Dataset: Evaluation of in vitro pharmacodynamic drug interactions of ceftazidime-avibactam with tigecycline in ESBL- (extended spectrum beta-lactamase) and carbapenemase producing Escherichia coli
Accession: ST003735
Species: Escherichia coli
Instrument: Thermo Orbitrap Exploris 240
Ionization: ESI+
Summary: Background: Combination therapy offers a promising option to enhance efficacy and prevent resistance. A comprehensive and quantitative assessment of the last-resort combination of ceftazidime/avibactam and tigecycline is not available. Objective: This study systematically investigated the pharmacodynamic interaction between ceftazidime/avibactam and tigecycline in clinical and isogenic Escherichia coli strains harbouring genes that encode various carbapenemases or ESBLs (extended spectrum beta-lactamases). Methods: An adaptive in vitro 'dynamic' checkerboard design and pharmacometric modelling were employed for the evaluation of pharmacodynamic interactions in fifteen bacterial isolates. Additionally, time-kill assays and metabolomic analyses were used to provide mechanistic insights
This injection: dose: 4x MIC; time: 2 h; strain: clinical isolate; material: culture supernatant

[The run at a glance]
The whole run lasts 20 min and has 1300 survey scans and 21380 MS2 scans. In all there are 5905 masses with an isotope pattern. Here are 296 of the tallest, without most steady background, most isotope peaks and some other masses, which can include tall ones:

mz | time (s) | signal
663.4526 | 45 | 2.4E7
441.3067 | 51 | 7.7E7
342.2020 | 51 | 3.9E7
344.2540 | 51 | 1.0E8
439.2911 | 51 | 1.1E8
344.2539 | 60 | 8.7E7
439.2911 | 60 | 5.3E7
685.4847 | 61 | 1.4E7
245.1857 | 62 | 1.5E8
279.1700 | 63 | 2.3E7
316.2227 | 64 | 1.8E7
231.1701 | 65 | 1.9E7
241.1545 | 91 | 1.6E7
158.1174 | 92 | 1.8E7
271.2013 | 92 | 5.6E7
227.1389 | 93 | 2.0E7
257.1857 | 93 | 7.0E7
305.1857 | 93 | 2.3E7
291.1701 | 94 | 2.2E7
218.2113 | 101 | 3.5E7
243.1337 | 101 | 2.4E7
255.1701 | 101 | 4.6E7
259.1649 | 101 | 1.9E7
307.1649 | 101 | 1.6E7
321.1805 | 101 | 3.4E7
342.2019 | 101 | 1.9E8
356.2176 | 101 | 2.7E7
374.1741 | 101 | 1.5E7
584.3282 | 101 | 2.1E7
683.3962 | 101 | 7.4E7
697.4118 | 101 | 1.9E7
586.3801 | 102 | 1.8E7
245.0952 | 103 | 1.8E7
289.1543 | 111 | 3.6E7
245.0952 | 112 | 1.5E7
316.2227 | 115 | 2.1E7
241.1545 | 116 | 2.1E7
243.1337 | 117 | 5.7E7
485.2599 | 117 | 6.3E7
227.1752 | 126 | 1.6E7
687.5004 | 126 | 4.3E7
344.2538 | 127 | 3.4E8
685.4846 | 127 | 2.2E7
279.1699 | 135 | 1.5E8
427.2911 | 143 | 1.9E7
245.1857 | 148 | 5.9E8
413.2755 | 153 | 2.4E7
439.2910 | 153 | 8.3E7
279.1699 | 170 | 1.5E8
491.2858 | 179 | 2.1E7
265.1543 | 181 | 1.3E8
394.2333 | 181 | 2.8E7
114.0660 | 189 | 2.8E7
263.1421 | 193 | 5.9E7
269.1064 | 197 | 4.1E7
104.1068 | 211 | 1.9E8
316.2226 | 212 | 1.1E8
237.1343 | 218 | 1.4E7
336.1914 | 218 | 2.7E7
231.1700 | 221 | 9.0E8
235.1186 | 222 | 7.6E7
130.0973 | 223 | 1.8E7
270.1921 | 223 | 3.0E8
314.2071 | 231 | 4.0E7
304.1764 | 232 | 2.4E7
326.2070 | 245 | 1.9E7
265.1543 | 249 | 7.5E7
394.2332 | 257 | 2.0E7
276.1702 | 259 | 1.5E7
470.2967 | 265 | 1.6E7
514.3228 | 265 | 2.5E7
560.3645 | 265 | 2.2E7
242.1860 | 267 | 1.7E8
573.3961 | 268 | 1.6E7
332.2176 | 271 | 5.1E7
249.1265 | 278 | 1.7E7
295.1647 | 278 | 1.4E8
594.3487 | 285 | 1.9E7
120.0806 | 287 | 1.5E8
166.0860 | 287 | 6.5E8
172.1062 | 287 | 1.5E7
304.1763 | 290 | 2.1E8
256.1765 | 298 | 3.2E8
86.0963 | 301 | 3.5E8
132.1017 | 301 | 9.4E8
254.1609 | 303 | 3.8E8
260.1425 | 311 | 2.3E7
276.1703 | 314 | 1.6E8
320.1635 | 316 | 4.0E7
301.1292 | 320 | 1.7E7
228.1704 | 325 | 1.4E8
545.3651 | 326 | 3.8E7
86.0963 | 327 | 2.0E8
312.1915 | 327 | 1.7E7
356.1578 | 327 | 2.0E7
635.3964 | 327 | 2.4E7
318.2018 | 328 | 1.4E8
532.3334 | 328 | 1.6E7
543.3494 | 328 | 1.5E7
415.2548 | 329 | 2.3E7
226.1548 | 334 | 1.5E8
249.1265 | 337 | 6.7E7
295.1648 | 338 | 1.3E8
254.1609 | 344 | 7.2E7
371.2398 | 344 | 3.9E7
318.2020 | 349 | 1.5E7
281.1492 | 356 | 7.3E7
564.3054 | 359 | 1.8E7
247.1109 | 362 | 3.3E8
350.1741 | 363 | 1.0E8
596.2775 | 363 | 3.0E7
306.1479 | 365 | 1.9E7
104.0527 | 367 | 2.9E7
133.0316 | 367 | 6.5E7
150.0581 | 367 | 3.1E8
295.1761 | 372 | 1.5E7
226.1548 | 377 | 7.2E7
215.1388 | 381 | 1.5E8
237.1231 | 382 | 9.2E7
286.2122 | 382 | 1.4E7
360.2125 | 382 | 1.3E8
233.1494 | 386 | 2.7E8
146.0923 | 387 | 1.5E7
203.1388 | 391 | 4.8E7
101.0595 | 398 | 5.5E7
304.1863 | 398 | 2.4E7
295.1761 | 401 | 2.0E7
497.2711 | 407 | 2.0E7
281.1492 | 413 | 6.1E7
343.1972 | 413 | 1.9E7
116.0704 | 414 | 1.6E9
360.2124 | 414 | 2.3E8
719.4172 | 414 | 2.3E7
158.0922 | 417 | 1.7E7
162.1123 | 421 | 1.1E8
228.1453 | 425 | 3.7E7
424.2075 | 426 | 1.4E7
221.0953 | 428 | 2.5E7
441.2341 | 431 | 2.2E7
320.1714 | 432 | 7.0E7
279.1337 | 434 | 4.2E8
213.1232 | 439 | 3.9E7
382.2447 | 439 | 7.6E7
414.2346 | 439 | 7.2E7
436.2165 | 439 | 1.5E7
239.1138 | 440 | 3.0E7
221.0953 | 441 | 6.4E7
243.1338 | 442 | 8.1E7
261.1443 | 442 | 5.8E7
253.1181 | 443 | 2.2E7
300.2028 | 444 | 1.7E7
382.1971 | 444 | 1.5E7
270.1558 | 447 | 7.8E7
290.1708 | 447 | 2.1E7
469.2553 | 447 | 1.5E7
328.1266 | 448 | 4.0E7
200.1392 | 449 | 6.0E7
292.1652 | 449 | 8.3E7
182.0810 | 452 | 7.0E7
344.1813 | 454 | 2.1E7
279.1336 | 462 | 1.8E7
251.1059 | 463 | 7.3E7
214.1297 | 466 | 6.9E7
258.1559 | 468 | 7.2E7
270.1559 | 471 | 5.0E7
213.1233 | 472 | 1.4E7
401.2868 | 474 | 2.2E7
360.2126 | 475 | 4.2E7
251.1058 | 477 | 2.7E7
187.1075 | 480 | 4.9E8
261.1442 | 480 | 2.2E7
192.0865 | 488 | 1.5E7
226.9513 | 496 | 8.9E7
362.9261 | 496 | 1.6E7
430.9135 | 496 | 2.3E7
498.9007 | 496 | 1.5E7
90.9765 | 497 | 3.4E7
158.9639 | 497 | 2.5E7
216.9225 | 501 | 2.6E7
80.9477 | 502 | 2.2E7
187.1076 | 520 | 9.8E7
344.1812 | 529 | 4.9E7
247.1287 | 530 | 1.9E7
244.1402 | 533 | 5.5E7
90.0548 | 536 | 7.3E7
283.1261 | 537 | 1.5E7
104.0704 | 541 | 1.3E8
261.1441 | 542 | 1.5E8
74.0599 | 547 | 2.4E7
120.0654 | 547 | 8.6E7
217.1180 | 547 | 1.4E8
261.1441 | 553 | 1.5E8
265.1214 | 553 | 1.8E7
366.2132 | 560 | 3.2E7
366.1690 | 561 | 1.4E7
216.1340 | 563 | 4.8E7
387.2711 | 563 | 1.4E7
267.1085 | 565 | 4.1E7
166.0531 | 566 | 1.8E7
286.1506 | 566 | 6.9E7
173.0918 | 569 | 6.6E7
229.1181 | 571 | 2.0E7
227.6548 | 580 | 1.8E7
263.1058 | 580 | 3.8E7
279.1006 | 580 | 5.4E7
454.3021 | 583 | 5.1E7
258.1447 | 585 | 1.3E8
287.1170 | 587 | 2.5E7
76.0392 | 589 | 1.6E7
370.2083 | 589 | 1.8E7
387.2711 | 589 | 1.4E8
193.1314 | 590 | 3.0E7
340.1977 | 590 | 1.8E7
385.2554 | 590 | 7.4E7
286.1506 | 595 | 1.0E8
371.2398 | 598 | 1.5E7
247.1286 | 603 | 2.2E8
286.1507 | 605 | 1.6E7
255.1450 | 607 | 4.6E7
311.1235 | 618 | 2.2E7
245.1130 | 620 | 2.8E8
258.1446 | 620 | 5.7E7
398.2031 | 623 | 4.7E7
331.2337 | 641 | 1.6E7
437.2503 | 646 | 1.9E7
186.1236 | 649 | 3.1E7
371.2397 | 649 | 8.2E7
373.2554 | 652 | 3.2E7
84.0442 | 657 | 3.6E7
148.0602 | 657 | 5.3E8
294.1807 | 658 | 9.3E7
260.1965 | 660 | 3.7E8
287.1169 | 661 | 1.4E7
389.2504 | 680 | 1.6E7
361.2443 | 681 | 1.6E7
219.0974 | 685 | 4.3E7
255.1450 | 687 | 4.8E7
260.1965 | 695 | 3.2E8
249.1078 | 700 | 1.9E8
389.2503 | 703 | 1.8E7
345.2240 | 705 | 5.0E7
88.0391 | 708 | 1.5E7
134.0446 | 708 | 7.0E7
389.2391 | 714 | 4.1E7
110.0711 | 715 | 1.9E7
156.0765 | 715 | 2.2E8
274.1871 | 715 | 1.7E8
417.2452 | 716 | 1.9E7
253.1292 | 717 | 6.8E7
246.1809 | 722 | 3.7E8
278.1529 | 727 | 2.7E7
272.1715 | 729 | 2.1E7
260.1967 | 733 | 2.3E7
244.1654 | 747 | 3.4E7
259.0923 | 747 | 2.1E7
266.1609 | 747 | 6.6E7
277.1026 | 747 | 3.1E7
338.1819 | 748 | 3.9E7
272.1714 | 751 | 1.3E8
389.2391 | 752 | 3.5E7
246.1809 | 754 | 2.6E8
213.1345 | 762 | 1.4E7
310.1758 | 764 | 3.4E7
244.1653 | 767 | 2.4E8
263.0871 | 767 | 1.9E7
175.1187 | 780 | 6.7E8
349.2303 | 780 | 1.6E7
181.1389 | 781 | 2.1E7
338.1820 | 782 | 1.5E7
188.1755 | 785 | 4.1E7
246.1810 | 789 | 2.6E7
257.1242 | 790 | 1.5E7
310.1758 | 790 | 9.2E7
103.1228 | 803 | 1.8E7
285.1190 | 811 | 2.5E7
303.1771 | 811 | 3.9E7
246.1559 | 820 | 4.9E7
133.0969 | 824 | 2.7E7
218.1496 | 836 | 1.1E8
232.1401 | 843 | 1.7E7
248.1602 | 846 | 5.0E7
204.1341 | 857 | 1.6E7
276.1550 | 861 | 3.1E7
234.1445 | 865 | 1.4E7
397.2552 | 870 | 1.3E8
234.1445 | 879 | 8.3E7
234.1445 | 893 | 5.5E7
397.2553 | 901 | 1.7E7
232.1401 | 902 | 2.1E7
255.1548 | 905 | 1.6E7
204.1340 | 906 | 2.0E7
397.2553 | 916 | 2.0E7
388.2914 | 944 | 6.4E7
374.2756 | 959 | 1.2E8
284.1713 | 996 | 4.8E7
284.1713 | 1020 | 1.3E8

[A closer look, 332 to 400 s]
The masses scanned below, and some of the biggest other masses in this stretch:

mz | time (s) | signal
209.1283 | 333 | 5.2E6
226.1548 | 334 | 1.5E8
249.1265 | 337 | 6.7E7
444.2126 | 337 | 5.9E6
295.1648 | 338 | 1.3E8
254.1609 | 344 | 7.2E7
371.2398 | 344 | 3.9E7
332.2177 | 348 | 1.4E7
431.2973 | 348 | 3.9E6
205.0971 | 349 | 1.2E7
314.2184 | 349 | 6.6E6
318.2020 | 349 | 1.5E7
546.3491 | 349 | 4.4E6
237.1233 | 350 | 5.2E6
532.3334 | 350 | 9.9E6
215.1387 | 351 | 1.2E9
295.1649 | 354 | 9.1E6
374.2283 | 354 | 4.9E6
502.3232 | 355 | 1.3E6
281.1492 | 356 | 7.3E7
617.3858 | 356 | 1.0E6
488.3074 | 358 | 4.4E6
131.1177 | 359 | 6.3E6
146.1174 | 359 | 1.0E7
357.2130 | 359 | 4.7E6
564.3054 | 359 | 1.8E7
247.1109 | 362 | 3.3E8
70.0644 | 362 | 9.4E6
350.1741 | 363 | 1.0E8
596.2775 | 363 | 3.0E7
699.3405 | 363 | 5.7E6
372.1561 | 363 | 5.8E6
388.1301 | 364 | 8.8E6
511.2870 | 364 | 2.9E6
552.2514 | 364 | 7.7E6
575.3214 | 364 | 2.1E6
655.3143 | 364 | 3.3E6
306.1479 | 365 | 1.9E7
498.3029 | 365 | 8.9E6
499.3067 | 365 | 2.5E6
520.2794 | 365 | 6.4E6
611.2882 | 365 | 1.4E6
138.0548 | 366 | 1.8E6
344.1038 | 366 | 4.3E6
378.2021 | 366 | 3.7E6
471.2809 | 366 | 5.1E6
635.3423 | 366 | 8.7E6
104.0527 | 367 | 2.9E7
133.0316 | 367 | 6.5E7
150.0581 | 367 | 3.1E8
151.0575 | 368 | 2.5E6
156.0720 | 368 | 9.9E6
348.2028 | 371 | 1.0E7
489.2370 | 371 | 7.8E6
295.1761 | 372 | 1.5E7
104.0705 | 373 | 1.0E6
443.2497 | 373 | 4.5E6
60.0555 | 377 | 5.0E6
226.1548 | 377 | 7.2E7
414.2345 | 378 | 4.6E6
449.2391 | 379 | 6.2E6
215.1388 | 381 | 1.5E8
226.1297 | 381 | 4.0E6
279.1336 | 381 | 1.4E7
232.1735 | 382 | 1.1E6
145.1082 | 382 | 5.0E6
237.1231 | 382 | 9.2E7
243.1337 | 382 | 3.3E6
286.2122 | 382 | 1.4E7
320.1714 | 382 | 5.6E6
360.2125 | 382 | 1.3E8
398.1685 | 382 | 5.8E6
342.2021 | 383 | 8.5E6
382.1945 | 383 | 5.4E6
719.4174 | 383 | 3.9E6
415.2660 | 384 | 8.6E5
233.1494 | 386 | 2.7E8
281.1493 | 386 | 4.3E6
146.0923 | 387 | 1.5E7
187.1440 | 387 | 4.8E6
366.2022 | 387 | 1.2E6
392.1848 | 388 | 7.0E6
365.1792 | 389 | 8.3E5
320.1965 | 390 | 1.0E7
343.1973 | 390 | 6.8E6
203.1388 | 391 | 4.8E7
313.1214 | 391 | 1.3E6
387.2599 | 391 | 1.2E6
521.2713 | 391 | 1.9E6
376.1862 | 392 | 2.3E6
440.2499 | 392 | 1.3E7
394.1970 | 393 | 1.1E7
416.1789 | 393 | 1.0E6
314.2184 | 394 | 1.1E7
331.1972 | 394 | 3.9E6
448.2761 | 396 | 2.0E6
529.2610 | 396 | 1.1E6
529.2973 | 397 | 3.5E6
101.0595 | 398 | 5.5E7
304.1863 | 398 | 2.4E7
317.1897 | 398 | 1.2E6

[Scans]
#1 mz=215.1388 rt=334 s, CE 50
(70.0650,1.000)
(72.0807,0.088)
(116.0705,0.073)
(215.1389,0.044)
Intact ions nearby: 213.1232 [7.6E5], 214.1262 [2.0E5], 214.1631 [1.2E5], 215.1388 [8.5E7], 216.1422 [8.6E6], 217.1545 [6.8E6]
Likely H-Pro-Val-OH, CC(C)C(NC(=O)C1CCCN1)C(=O)O or a close isomer (C10H18N2O3, [M+H]+). (p = 0.78). Class: Carboxylic acids and derivatives.
Annotated peaks: 70.0650: C4H8N+ | 72.0807: C4H10N+ | 116.0705: C5H10NO2+ (C5H9NO lost) | 215.1389: precursor

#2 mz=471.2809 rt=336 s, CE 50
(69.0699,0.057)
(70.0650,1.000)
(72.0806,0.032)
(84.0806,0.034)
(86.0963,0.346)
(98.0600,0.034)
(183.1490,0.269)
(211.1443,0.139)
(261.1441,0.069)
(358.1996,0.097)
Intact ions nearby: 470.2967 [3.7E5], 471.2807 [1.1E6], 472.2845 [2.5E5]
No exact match. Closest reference: diprotin A, CCC(C)C(N)C(=O)N1CCCC1C(=O)NC(C(=O)O)C(C)CC ([M+H]+ 342.2387), shifted by +129.0426 (+C5H7NO3). (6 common, 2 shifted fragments) That gives C22H38N4O7 ([M+H]+). The link is tentative.
Annotated peaks: 69.0699: C5H9+ | 70.0650: C4H8N+ | 86.0963: C5H12N+ | 98.0600: C5H8NO+ | 183.1490: C10H19N2O+ | 211.1443: C11H19N2O2+ | 261.1441: C11H21N2O5+

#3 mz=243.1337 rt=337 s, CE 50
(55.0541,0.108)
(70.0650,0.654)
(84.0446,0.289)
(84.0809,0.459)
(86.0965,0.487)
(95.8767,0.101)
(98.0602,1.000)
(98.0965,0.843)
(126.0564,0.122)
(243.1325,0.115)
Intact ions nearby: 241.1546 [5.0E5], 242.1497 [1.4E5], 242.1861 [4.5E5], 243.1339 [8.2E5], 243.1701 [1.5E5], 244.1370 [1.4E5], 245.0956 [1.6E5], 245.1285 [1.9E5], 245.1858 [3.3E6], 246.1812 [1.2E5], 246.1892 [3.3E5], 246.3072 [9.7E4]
Ion formula C11H19N2O4+; adduct and structure open. Possibly formed in the source. (p = 0.99).
Annotated peaks: 55.0541: C4H7+ | 70.0650: C4H8N+ | 84.0446: C4H6NO+ | 84.0809: C5H10N+ | 86.0965: C5H12N+ | 98.0602: C5H8NO+ | 98.0965: C6H12N+ | 243.1325: precursor

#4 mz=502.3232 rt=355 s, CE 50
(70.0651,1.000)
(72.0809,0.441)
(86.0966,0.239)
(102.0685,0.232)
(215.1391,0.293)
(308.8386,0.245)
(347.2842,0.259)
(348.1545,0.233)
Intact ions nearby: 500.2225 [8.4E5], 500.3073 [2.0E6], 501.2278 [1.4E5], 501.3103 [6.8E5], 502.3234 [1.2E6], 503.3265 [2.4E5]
Tentative composition C23H44N5O7+. This spectrum alone may not be enough to confirm it. (p = 0.78).
Annotated peaks: 70.0651: C4H8N+ | 72.0809: C4H10N+ | 86.0966: C5H12N+ | 215.1391: C10H19N2O3+

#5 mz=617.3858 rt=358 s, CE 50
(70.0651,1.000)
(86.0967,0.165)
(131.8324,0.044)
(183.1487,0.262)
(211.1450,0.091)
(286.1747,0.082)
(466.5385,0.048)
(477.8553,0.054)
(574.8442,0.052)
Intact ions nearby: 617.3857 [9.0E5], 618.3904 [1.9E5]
By mass alone: 86.0967 C5H12N+, 70.0651 C4H8N+. Formula: undetermined. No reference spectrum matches.

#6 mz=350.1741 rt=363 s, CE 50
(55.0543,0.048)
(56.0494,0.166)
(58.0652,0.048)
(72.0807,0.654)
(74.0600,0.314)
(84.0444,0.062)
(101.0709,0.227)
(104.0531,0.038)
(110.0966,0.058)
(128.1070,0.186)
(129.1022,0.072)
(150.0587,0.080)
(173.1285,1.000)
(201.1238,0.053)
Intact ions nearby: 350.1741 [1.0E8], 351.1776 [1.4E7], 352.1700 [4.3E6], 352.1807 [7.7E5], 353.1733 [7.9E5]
Tentatively Thr-Val-Met, CSCCC(NC(=O)C(NC(=O)C(N)C(C)O)C(C)C)C(=O)O or a related isomer (C14H27N3O5S, [M+H]+). (p = 0.68). Class: Carboxylic acids and derivatives.
Annotated peaks: 55.0543: C4H7+ | 56.0494: C3H6N+ | 58.0652: C3H8N+ | 72.0807: C4H10N+ | 74.0600: C3H8NO+ | 84.0444: C4H6NO+ | 101.0709: C4H9N2O+ | 110.0966: C7H12N+ | 128.1070: C7H14NO+ | 129.1022: C6H13N2O+ | 150.0587: C5H12NO2S+ | 173.1285: C8H17N2O2+ | 201.1238: C9H17N2O3+

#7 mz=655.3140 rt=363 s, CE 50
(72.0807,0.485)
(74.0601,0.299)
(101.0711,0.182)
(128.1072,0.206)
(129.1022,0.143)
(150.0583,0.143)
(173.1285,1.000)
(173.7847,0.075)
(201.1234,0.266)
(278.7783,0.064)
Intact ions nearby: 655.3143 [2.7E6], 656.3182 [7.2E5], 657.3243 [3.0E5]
By mass alone: 173.1285 C8H17N2O2+, 129.1022 C6H13N2O+, 128.1072 C7H14NO+, 101.0711 C4H9N2O+, 74.0601 C3H8NO+, 72.0807 C4H10N+. Formula: undetermined. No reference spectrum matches.

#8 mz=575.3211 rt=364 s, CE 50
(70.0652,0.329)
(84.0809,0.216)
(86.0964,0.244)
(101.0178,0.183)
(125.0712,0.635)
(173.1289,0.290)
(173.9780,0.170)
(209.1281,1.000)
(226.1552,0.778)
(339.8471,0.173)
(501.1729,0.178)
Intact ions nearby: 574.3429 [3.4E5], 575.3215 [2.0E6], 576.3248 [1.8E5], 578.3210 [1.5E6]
By mass alone: 125.0712 C6H9N2O+, 86.0964 C5H12N+, 84.0809 C5H10N+, 70.0652 C4H8N+. Formula: undetermined. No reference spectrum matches.

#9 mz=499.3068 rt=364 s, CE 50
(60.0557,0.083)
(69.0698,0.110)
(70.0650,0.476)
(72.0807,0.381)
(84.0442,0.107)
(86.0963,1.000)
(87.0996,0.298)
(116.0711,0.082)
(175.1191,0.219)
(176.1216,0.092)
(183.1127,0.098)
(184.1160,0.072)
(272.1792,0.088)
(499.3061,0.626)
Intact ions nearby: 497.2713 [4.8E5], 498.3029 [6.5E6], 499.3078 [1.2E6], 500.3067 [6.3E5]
Tentative composition C22H40N7O6+. (p = 0.90) Class: Polypeptides. What was isolated is the M+1 isotope of that ion.

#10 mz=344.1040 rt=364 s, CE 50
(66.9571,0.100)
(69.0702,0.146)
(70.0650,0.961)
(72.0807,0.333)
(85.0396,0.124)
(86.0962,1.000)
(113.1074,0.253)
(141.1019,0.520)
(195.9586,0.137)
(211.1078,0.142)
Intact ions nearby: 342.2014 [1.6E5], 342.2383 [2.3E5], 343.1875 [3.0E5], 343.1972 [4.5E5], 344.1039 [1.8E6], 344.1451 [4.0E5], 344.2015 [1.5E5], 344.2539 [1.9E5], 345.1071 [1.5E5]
Likely formula C12H23N3O4S ([M+K]+, ion C12H23KN3O4S+). (p = 0.87). Class: Carboxylic acids and derivatives. This ion alone may not settle the call.
Annotated peaks: 66.9571: CKO+ | 69.0702: C5H9+ | 70.0650: C4H8N+ | 72.0807: C4H10N+ | 85.0396: C3H5N2O+ | 86.0962: C5H12N+ | 113.1074: C6H13N2+ | 141.1019: C7H13N2O+ | 195.9586: C6H5KO3S+• | 211.1078: C10H15N2O3+

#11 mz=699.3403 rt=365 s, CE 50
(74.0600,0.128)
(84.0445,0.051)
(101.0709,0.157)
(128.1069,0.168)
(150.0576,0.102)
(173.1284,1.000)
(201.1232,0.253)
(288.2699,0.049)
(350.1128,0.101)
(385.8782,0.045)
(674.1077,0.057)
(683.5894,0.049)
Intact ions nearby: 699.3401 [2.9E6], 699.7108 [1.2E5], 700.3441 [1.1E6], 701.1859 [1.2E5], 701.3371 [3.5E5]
Elutes with scan 6, and together they fit one molecule, C14H27N3O5S, as [M+H]+ there and [2M+H]+ here. The ion is then C28H55N6O10S2+.
Annotated peaks: 74.0600: C3H8NO+ | 84.0445: C4H6NO+ | 101.0709: C4H9N2O+ | 128.1069: C7H14NO+ | 150.0576: C5H12NO2S+ | 173.1284: C8H17N2O2+ | 201.1232: C9H17N2O3+

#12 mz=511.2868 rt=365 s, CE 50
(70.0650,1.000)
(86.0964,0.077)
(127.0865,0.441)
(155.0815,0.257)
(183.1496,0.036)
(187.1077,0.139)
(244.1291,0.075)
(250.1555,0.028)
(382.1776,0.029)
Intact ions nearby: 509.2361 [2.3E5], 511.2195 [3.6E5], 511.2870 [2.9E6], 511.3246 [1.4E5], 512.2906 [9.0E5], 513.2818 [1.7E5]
Tentative composition C23H39N6O7+. (p = 0.58).
Annotated peaks: 70.0650: C4H8N+ | 86.0964: C5H12N+ | 127.0865: C6H11N2O+ | 155.0815: C7H11N2O2+ | 187.1077: C8H15N2O3+ | 244.1291: C10H18N3O4+
Structure candidates for C23H38N6O7 [M+H]+, most likely first: CC(C)CC(NC(=O)C1CCCN1C(=O)CN)C(=O)NCC(=O)N1CCCC1C(=O)NC(C)C(=O)O (in silico): 0.10 | other: 0.90

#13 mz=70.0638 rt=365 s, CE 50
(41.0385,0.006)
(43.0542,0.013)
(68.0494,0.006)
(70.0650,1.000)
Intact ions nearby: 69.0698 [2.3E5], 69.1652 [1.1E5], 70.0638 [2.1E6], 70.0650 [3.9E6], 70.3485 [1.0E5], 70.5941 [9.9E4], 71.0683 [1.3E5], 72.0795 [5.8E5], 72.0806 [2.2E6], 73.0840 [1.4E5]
Tentative composition C4H8N+. (p = 0.88).
Annotated peaks: 41.0385: C3H5+ (CH3N lost) | 43.0542: C3H7+ (HCN lost) | 70.0650: precursor

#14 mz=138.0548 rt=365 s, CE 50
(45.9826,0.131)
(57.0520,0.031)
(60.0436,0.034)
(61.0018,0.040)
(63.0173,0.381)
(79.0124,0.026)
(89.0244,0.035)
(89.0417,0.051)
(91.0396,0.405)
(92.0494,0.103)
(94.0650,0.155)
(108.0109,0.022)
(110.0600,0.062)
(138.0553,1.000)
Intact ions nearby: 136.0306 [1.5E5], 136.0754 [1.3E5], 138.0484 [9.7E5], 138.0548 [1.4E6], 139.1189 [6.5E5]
Ion formula C7H8NO2+; adduct and structure open.

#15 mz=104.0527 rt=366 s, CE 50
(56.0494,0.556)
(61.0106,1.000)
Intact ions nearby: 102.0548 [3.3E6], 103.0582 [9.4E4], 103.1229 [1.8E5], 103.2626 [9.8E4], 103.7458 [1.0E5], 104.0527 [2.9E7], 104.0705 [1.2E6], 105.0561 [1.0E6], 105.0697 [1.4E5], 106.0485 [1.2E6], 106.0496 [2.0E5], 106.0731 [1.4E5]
Ion formula C4H10NS+; adduct and structure open. Possibly formed in the source. (p = 1.00).
Annotated peaks: 56.0494: C3H6N+ (CH4S lost) | 61.0106: C2H5S+ (C2H5N lost)

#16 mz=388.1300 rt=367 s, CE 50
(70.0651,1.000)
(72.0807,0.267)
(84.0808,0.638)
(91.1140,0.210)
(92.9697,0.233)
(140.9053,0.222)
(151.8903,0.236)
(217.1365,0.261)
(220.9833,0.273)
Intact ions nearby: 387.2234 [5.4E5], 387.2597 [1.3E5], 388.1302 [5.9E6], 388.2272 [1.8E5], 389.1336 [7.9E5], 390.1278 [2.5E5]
Elutes with scan 6, and together they fit one molecule, C14H27N3O5S, as [M+H]+ there and [M+K]+ here. Tentatively Thr-Val-Met, CSCCC(NC(=O)C(NC(=O)C(N)C(C)O)C(C)C)C(=O)O or a related isomer (C14H27N3O5S, [M+K]+). (p = 0.62). Class: Carboxylic acids and derivatives. This ion alone may not settle the call.
Annotated peaks: 70.0651: C4H8N+ | 72.0807: C4H10N+ | 84.0808: C5H10N+ | 217.1365: C10H21N2OS+

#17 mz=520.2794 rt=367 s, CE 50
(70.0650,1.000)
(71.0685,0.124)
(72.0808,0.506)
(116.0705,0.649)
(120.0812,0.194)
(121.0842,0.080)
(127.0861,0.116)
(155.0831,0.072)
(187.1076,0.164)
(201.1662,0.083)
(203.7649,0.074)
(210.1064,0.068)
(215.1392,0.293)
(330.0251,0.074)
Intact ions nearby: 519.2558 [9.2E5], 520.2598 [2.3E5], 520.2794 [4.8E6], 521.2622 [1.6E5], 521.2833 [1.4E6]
By mass alone: 127.0861 C6H11N2O+, 116.0705 C5H10NO2+, 72.0808 C4H10N+, 70.0650 C4H8N+. Candidate ion formulas, none certain: C22H42N5O7S+, score 0.10. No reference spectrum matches.

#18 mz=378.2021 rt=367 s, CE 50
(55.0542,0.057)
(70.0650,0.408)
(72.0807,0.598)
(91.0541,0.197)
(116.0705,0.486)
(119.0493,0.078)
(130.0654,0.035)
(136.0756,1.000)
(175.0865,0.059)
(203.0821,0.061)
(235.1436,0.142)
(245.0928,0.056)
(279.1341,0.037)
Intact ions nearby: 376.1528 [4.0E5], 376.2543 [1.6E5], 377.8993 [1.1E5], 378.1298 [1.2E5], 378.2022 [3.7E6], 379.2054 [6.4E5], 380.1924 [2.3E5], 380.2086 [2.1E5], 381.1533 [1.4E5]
Tentatively Val-Tyr-Pro, CC(C)C(N)C(=O)NC(Cc1ccc(O)cc1)C(=O)N1CCCC1C(=O)O or a related isomer (C19H27N3O5, [M+H]+). (p = 0.52). Class: Carboxylic acids and derivatives.
Annotated peaks: 55.0542: C4H7+ | 70.0650: C4H8N+ | 72.0807: C4H10N+ | 91.0541: C7H7+ | 116.0705: C5H10NO2+ | 119.0493: C8H7O+ | 136.0756: C8H10NO+ | 175.0865: C10H11N2O+ | 203.0821: C11H11N2O2+ | 235.1436: C13H19N2O2+ | 245.0928: C13H13N2O3+

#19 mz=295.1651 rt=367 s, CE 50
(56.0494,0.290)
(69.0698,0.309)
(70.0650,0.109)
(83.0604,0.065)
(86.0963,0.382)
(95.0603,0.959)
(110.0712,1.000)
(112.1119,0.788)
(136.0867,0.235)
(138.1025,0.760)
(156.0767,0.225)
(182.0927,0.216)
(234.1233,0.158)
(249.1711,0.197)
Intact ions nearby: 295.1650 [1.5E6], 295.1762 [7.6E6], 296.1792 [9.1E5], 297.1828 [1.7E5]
Ion formula C15H23N2O4+; adduct and structure open. (p = 1.00) Class: Carboxylic acids and derivatives. The spectrum may be mixed.
Annotated peaks: 56.0494: C3H6N+ | 69.0698: C5H9+ | 70.0650: C4H8N+ | 83.0604: C4H7N2+ | 86.0963: C5H12N+ | 95.0603: C5H7N2+ | 112.1119: C7H14N+ | 182.0927: C10H14O3+•

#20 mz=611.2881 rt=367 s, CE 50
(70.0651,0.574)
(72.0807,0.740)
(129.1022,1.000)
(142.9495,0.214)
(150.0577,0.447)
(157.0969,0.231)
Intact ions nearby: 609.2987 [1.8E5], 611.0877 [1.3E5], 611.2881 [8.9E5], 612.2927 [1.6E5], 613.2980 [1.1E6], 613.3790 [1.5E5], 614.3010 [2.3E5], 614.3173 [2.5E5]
Comes out with scan 10, and together they fit one molecule, C12H23N3O4S, as [M+K]+ there and [2M+H]+ here. So this ion is probably C24H47N6O8S2+.
Annotated peaks: 70.0651: C4H8N+ | 72.0807: C4H10N+ | 129.1022: C6H13N2O+ | 142.9495: C4HNOS2+• | 150.0577: C5H12NO2S+ | 157.0969: C7H13N2O2+

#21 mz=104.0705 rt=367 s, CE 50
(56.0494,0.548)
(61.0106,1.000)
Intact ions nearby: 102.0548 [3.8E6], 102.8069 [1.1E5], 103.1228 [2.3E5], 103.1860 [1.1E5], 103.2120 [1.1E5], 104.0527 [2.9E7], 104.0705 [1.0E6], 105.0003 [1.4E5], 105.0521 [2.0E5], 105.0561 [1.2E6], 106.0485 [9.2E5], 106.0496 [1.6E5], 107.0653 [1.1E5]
Likely formula C4H9NO2 ([M+H]+, ion C4H10NO2+). Much of the strong signal is not assigned to this ion. The spectrum may be mixed.

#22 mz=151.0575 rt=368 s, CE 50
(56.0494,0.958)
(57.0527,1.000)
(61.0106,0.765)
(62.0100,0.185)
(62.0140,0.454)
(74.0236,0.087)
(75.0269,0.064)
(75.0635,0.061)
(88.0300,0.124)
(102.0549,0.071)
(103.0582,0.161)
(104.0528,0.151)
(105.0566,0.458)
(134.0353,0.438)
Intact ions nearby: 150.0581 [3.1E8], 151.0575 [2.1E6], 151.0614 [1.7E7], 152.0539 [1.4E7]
By mass alone: 74.0236 C2H4NO2+, 56.0494 C3H6N+. Formula: undetermined. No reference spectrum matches. The spectrum may be mixed.

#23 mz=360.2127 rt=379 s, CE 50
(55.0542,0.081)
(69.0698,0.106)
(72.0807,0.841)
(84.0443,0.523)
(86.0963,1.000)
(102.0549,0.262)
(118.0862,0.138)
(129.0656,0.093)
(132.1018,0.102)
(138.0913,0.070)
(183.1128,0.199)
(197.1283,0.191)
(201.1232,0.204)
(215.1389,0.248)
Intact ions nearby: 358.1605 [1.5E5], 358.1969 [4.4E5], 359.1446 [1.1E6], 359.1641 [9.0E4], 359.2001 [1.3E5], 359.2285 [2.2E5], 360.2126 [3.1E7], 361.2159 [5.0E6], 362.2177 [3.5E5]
Tentatively Glu-Val-Leu, CC(C)CC(NC(=O)C(NC(=O)C(N)CCC(=O)O)C(C)C)C(=O)O or a related isomer (C16H29N3O6, [M+H]+). (p = 0.52). Class: Polypeptides.
Annotated peaks: 55.0542: C4H7+ | 69.0698: C5H9+ | 72.0807: C4H10N+ | 84.0443: C4H6NO+ | 86.0963: C5H12N+ | 102.0549: C4H8NO2+ | 118.0862: C5H12NO2+ | 129.0656: C5H9N2O2+ | 132.1018: C6H14NO2+ | 138.0913: C8H12NO+ | 183.1128: C9H15N2O2+ | 197.1283: C10H17N2O2+ | 201.1232: C9H17N2O3+ | 215.1389: C10H19N2O3+

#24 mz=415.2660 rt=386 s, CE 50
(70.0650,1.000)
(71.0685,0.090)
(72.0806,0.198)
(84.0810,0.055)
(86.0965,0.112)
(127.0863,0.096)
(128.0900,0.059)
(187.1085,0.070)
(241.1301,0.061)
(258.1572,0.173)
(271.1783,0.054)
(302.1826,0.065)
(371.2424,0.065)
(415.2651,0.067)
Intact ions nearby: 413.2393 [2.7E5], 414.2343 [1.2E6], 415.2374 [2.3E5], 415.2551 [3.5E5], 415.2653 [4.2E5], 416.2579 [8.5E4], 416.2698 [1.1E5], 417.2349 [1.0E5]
By mass alone: 127.0863 C6H11N2O+, 86.0965 C5H12N+, 84.0810 C5H10N+, 72.0806 C4H10N+, 70.0650 C4H8N+. Candidate ion formulas, none certain: C18H35N6O5+, score 0.29. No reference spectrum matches. The spectrum may be mixed.

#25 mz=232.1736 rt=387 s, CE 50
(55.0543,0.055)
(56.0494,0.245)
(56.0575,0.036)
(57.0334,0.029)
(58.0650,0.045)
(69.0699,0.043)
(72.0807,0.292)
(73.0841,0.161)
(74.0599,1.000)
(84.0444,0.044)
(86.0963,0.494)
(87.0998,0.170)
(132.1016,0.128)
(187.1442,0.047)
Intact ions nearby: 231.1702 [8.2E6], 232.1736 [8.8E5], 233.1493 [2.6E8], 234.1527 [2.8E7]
Tentatively H-Ile-Val-OH, CCC(C)C(N)C(=O)NC(C(=O)O)C(C)C or a related isomer (C11H22N2O3, [M+H]+). (p = 0.64) Class: Carboxylic acids and derivatives. What was isolated is the M+1 isotope of that ion.

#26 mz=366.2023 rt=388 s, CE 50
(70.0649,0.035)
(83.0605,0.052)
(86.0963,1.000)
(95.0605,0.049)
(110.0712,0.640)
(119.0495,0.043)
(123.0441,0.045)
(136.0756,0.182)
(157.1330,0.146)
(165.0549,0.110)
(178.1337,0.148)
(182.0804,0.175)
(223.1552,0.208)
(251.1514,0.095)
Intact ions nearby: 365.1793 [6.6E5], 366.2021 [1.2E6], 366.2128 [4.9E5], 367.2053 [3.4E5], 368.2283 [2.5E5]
Likely formula C18H27N3O5 ([M+H]+, ion C18H28N3O5+). (p = 1.00). Class: Polypeptides.
Annotated peaks: 83.0605: C4H7N2+ | 86.0963: C5H12N+ | 95.0605: C5H7N2+ | 110.0712: C5H8N3+ | 119.0495: C8H7O+ | 123.0441: C7H7O2+ | 136.0756: C8H10NO+ | 157.1330: C8H17N2O+ | 165.0549: C9H9O3+ | 178.1337: C10H16N3+ | 182.0804: C9H12NO3+
Structure candidates for C18H27N3O5 [M+H]+, most likely first: Leu-Ala-Tyr, CC(C)CC(N)C(=O)NC(C)C(=O)NC(Cc1ccc(O)cc1)C(=O)O: 0.16 | Ile-Ala-Tyr, CCC(C)C(N)C(=O)NC(C)C(=O)NC(Cc1ccc(O)cc1)C(=O)O: 0.10 | other: 0.74

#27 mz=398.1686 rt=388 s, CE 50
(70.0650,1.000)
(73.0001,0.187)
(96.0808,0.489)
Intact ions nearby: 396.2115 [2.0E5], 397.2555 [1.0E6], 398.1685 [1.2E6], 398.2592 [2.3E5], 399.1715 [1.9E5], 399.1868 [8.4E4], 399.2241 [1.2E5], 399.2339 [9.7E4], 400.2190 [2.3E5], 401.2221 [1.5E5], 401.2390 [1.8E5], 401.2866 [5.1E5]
Comes out with scan 23, and the two masses fit one molecule, C16H29N3O6, as [M+H]+ there and [M+K]+ here. Going by this scan only: Tentatively Glu-Ile-Val, CCC(C)C(NC(=O)C(N)CCC(=O)O)C(=O)NC(C(=O)O)C(C)C or a related isomer (C16H29N3O6, [M+K]+). This ion alone may not settle the call. (p = 0.51).
Annotated peaks: 70.0650: C4H8N+ | 96.0808: C6H10N+

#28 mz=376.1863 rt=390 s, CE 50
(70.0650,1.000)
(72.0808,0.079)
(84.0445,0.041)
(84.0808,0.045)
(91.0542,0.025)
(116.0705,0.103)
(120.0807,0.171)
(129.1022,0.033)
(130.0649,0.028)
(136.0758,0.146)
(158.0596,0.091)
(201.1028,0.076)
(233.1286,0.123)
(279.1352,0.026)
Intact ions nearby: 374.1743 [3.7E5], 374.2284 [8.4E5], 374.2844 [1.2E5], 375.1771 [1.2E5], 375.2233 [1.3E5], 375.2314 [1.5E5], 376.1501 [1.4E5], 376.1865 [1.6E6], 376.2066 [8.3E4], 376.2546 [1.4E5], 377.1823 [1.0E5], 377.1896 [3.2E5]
Tentatively Pro-Tyr-Pro, O=C(NC(Cc1ccc(O)cc1)C(=O)N1CCCC1C(=O)O)C1CCCN1 or a related isomer (C19H25N3O5, [M+H]+). (p = 0.51).
Annotated peaks: 70.0650: C4H8N+ | 72.0808: C4H10N+ | 84.0445: C4H6NO+ | 84.0808: C5H10N+ | 116.0705: C5H10NO2+ | 120.0807: C8H10N+ | 136.0758: C8H10NO+ | 158.0596: C10H8NO+ | 201.1028: C12H13N2O+ | 233.1286: C13H17N2O2+
Structure candidates for C19H25N3O5 [M+H]+, most likely first: Pro-Tyr-Pro, O=C(NC(Cc1ccc(O)cc1)C(=O)N1CCCC1C(=O)O)C1CCCN1: 0.24 | other: 0.76

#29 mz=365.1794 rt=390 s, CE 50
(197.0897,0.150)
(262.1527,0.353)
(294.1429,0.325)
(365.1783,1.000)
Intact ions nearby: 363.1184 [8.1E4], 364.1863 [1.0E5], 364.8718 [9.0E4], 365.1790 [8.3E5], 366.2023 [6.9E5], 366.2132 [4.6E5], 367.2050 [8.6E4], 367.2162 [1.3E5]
Tentative composition C15H26N4NaO5+. (p = 0.57).
Annotated peaks: 197.0897: C7H14N2NaO3+ | 262.1527: C12H21N3NaO2+ | 294.1429: C12H21N3NaO4+ (C3H5NO lost) | 365.1783: precursor

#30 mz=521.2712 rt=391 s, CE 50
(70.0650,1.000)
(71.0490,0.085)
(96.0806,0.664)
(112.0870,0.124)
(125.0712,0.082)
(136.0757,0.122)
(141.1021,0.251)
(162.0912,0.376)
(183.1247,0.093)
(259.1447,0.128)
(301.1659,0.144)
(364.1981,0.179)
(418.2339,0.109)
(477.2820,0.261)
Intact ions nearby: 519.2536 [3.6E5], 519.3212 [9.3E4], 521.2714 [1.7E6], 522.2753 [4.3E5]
Mass differences fit CO2 to 477.2820. By mass alone: 141.1021 C7H13N2O+, 136.0757 C8H10NO+, 125.0712 C6H9N2O+, 112.0870 C5H10N3+, 96.0806 C6H10N+, 71.0490 C4H7O+, 70.0650 C4H8N+. Candidate ion formulas, none certain: C24H37N6O7+, score 0.43. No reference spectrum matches.

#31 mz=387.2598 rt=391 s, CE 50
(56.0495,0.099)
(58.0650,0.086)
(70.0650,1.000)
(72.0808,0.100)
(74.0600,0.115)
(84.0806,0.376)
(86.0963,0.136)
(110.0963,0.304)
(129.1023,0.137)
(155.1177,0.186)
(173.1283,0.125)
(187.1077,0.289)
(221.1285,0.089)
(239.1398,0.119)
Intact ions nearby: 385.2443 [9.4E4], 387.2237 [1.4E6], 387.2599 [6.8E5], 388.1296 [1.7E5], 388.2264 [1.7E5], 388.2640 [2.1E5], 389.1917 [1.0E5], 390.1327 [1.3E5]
Tentative composition C18H35N4O5+. (p = 0.53) The spectrum may be mixed.
Annotated peaks: 56.0495: C3H6N+ | 58.0650: C3H8N+ | 70.0650: C4H8N+ | 72.0808: C4H10N+ | 74.0600: C3H8NO+ | 84.0806: C5H10N+ | 86.0963: C5H12N+ | 110.0963: C7H12N+ | 129.1023: C6H13N2O+ | 155.1177: C8H15N2O+ | 173.1283: C8H17N2O2+ | 187.1077: C8H15N2O3+ | 239.1398: C12H19N2O3+

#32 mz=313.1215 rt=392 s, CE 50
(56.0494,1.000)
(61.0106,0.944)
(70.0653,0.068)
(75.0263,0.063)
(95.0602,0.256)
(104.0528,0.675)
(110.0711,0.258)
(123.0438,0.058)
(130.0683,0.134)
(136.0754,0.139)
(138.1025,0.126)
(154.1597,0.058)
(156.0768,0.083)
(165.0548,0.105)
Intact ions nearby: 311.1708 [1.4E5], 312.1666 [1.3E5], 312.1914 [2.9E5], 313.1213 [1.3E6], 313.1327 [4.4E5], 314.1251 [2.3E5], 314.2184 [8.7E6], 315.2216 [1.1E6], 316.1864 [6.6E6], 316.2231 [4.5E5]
Likely Methionyl-tyrosine, CSCCC(N)C(=O)NC(Cc1ccc(O)cc1)C(=O)O or a close isomer (C14H20N2O4S, [M+H]+). (p = 0.74). Class: Carboxylic acids and derivatives.
Annotated peaks: 56.0494: C3H6N+ | 61.0106: C2H5S+ | 70.0653: C4H8N+ | 75.0263: C3H7S+ | 95.0602: C5H7N2+ | 104.0528: C4H10NS+ | 123.0438: C7H7O2+ | 130.0683: C6H12NS+ | 136.0754: C8H10NO+ | 165.0548: C9H9O3+

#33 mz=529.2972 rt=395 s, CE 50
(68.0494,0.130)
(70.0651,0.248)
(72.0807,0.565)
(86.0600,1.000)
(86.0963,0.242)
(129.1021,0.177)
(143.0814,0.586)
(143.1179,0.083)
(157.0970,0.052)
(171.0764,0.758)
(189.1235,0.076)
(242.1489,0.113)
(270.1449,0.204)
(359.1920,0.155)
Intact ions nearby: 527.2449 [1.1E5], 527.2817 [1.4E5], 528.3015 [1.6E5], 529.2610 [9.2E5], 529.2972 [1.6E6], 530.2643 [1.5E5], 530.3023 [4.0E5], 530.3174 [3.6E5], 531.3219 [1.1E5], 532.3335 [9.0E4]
Likely formula C23H40N6O8 ([M+H]+, ion C23H41N6O8+). (p = 0.88). Class: Carboxylic acids and derivatives.
Annotated peaks: 68.0494: C4H6N+ | 70.0651: C4H8N+ | 72.0807: C4H10N+ | 86.0600: C4H8NO+ | 86.0963: C5H12N+ | 129.1021: C6H13N2O+ | 143.0814: C6H11N2O2+ | 143.1179: C7H15N2O+ | 157.0970: C7H13N2O2+ | 171.0764: C7H11N2O3+ | 189.1235: C8H17N2O3+ | 242.1489: C11H20N3O3+ | 270.1449: C12H20N3O4+ | 359.1920: C15H27N4O6+

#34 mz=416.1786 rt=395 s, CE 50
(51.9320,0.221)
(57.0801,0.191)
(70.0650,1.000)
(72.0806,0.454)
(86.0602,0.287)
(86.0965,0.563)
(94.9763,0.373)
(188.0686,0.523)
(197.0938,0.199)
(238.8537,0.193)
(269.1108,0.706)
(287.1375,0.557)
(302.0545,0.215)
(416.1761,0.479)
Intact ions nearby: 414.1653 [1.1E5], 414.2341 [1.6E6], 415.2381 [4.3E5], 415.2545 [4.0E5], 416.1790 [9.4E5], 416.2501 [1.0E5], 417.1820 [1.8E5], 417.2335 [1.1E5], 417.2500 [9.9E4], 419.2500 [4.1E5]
Likely Glu-Val-Phe, CC(C)C(NC(=O)C(N)CCC(=O)O)C(=O)NC(Cc1ccccc1)C(=O)O or a close isomer (C19H27N3O6, [M+Na]+). (p = 0.75).
Annotated peaks: 70.0650: C4H8N+ | 72.0806: C4H10N+ | 86.0602: C4H8NO+ | 86.0965: C5H12N+ | 188.0686: C9H11NNaO2+ | 197.0938: C12H14NaO+ | 269.1108: C10H18N2NaO5+ | 416.1761: precursor

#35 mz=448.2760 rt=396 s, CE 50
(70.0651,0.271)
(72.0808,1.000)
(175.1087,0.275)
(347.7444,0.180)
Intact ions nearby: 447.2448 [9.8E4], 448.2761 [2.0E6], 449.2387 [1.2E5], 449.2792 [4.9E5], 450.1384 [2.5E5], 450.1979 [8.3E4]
Tentative composition C19H38N5O7+. A better scan would help confirm this. (p = 0.75).
Annotated peaks: 70.0651: C4H8N+ | 72.0808: C4H10N+

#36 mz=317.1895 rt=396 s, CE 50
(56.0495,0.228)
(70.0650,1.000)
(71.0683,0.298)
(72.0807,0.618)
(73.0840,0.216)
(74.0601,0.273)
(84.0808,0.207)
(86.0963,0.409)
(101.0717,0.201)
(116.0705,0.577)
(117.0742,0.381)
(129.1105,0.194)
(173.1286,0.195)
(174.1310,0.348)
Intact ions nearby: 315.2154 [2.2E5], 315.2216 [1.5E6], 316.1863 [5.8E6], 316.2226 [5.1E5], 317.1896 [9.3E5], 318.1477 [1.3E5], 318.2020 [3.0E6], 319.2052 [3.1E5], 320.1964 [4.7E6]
Likely formula C14H25N3O5 ([M+H]+, ion C14H26N3O5+). What was isolated is the M+1 isotope of that ion. (p = 0.73)

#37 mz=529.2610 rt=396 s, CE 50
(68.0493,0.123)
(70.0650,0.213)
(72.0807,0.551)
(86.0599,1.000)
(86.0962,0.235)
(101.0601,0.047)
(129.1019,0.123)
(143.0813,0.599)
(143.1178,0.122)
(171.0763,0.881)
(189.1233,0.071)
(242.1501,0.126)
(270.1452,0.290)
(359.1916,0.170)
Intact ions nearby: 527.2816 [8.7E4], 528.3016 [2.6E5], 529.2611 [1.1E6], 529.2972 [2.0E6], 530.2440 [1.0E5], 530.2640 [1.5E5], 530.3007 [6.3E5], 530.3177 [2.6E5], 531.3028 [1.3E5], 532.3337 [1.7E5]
Likely formula C22H36N6O9 ([M+H]+, ion C22H37N6O9+). (p = 0.77) The spectrum may be mixed.
Annotated peaks: 68.0493: C4H6N+ | 70.0650: C4H8N+ | 72.0807: C4H10N+ | 86.0599: C4H8NO+ | 86.0962: C5H12N+ | 101.0601: C5H9O2+ | 129.1019: C6H13N2O+ | 143.0813: C6H11N2O2+ | 143.1178: C7H15N2O+ | 171.0763: C7H11N2O3+ | 189.1233: C8H17N2O3+ | 242.1501: C11H20N3O3+ | 270.1452: C12H20N3O4+ | 359.1916: C15H27N4O6+

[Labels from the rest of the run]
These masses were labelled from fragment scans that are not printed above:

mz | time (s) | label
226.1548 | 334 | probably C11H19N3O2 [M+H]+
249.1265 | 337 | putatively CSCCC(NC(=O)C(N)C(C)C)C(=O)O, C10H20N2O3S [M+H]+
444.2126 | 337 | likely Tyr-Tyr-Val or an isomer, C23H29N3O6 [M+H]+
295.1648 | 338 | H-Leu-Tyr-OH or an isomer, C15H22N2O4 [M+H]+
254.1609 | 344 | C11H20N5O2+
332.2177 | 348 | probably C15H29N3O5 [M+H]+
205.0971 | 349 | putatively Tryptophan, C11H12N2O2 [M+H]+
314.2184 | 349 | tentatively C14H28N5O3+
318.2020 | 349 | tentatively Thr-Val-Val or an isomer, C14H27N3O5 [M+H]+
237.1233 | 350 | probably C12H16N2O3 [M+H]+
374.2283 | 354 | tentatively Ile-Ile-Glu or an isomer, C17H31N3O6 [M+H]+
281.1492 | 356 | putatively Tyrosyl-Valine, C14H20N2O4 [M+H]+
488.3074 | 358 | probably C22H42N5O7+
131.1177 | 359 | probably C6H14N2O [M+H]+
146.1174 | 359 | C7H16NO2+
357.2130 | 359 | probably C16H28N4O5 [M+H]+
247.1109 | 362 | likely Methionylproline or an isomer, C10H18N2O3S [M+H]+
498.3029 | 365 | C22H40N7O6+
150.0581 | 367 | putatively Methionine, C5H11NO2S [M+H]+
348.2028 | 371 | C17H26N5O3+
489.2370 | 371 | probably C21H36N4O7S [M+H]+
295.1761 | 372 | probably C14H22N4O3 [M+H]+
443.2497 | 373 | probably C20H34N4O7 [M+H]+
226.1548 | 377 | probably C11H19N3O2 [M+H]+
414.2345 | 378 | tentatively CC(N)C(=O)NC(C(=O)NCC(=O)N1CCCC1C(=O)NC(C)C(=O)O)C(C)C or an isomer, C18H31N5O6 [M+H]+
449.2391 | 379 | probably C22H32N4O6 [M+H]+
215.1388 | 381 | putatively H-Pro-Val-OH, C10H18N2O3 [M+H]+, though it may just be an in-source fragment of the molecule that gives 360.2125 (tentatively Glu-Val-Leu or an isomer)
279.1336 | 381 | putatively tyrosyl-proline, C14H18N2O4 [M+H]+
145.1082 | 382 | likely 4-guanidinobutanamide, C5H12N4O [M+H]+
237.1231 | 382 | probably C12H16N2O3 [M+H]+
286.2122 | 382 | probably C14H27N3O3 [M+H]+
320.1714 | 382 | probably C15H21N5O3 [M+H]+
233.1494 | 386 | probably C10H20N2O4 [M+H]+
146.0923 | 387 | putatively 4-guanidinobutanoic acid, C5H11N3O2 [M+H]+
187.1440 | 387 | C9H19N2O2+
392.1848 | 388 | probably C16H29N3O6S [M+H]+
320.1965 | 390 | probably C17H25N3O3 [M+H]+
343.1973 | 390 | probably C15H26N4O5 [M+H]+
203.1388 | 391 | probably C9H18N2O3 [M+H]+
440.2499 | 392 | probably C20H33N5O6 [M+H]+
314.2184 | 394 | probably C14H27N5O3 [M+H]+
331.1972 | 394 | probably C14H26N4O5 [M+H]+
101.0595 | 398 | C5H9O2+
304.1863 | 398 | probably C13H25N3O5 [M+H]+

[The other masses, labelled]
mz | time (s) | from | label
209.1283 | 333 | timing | probably [M+H-NH3]+ of the molecule that gives 226.1548 (C11H19N3O2)
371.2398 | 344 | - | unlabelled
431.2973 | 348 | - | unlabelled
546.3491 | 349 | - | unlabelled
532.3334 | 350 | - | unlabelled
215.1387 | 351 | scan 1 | likely H-Pro-Val-OH or an isomer, C10H18N2O3 [M+H]+
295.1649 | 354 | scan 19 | C15H23N2O4+ (the spectrum may be mixed)
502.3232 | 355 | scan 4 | tentatively C23H44N5O7+
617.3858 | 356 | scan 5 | unlabelled
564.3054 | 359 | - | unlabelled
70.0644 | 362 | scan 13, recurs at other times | tentatively C4H8N+ (perhaps background, or a peak's tail)
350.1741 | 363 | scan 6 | tentatively Thr-Val-Met or an isomer, C14H27N3O5S [M+H]+
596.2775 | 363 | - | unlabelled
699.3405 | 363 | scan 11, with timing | probably [2M+H]+ of the molecule that gives 350.1741 (tentatively Thr-Val-Met or an isomer)
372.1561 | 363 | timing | probably [M+Na]+ of the molecule that gives 350.1741 (tentatively Thr-Val-Met or an isomer)
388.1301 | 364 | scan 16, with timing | probably [M+K]+ of the molecule that gives 350.1741 (tentatively Thr-Val-Met or an isomer)
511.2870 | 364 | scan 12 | tentatively C23H39N6O7+
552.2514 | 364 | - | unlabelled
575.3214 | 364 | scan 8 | unlabelled
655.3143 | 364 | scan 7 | unlabelled
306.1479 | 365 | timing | probably [M+H]+ of the molecule that gives 344.1038 (C12H23N3O4S)
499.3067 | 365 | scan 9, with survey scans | probably an isotope peak of 498.3029
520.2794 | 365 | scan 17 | unlabelled
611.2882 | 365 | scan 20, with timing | probably [2M+H]+ of the molecule that gives 344.1038 (C12H23N3O4S)
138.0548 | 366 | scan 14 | probably C7H8NO2+
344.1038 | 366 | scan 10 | probably C12H23N3O4S [M+K]+
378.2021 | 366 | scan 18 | tentatively Val-Tyr-Pro or an isomer, C19H27N3O5 [M+H]+
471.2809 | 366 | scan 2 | probably C22H38N4O7 [M+H]+
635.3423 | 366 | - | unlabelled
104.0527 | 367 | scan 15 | C4H10NS+
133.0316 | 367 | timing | probably [M+H-NH3]+ of the molecule that gives 150.0581 (putatively Methionine)
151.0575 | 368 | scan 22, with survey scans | probably an isotope peak of 150.0581
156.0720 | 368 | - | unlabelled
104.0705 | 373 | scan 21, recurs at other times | probably C4H9NO2 [M+H]+ (the spectrum may be mixed) (perhaps background, or a peak's tail)
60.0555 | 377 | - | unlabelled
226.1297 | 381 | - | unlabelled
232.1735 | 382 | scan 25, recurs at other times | perhaps an isotope peak of C11H23N2O3+ (perhaps background, or a peak's tail)
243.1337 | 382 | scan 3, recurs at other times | C11H19N2O4+ (perhaps background, or a peak's tail)
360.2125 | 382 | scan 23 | tentatively Glu-Val-Leu or an isomer, C16H29N3O6 [M+H]+
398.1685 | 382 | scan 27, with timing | tentatively Glu-Ile-Val or an isomer, C16H29N3O6 [M+K]+, though it may just be [M+K]+ of the molecule that gives 360.2125 (tentatively Glu-Val-Leu or an isomer)
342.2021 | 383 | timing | probably [M+H-H2O]+ of the molecule that gives 360.2125 (tentatively Glu-Val-Leu or an isomer)
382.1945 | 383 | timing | probably [M+Na]+ of the molecule that gives 360.2125 (tentatively Glu-Val-Leu or an isomer)
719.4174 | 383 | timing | probably [2M+H]+ of the molecule that gives 360.2125 (tentatively Glu-Val-Leu or an isomer)
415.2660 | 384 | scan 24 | unlabelled
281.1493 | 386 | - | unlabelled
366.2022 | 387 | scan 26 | probably C18H27N3O5 [M+H]+
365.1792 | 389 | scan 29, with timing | probably [M+Na]+ of the molecule that gives 343.1973 (C15H26N4O5)
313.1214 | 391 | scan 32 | likely Methionyl-tyrosine or an isomer, C14H20N2O4S [M+H]+
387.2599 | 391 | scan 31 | tentatively C18H35N4O5+ (the spectrum may be mixed)
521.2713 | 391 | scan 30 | unlabelled
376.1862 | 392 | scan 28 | tentatively Pro-Tyr-Pro or an isomer, C19H25N3O5 [M+H]+
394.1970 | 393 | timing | probably [M+H]+ of the molecule that gives 416.1789 (likely Glu-Val-Phe or an isomer)
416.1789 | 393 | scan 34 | likely Glu-Val-Phe or an isomer, C19H27N3O6 [M+Na]+
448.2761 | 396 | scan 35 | tentatively C19H38N5O7+
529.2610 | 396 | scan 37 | probably C22H36N6O9 [M+H]+ (the spectrum may be mixed)
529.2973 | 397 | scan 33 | probably C23H40N6O8 [M+H]+
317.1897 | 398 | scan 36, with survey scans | probably an isotope peak of 316.1863

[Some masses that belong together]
- At 334 s, 2 masses probably come from one molecule, C11H19N3O2: 226.1548 [M+H]+ and 209.1283 [M+H-NH3]+.
- At 363 s, 4 masses probably come from one molecule, tentatively Thr-Val-Met or an isomer (C14H27N3O5S): 350.1741 [M+H]+, 372.1561 [M+Na]+, 388.1301 [M+K]+ and 699.3405 [2M+H]+.
- At 366 s, 3 masses probably come from one molecule, C12H23N3O4S: 344.1038 [M+K]+, 306.1479 [M+H]+ and 611.2882 [2M+H]+.
- At 367 s, 2 masses probably come from one molecule, putatively Methionine (C5H11NO2S): 150.0581 [M+H]+ and 133.0316 [M+H-NH3]+.
- At 382 s, 4 masses probably come from one molecule, tentatively Glu-Val-Leu or an isomer (C16H29N3O6): 360.2125 [M+H]+, 382.1945 [M+Na]+, 342.2021 [M+H-H2O]+ and 719.4174 [2M+H]+.
- At 390 s, 2 masses probably come from one molecule, C15H26N4O5: 343.1973 [M+H]+ and 365.1792 [M+Na]+.
- At 393 s, 2 masses probably come from one molecule, likely Glu-Val-Phe or an isomer (C19H27N3O6): 416.1789 [M+Na]+ and 394.1970 [M+H]+.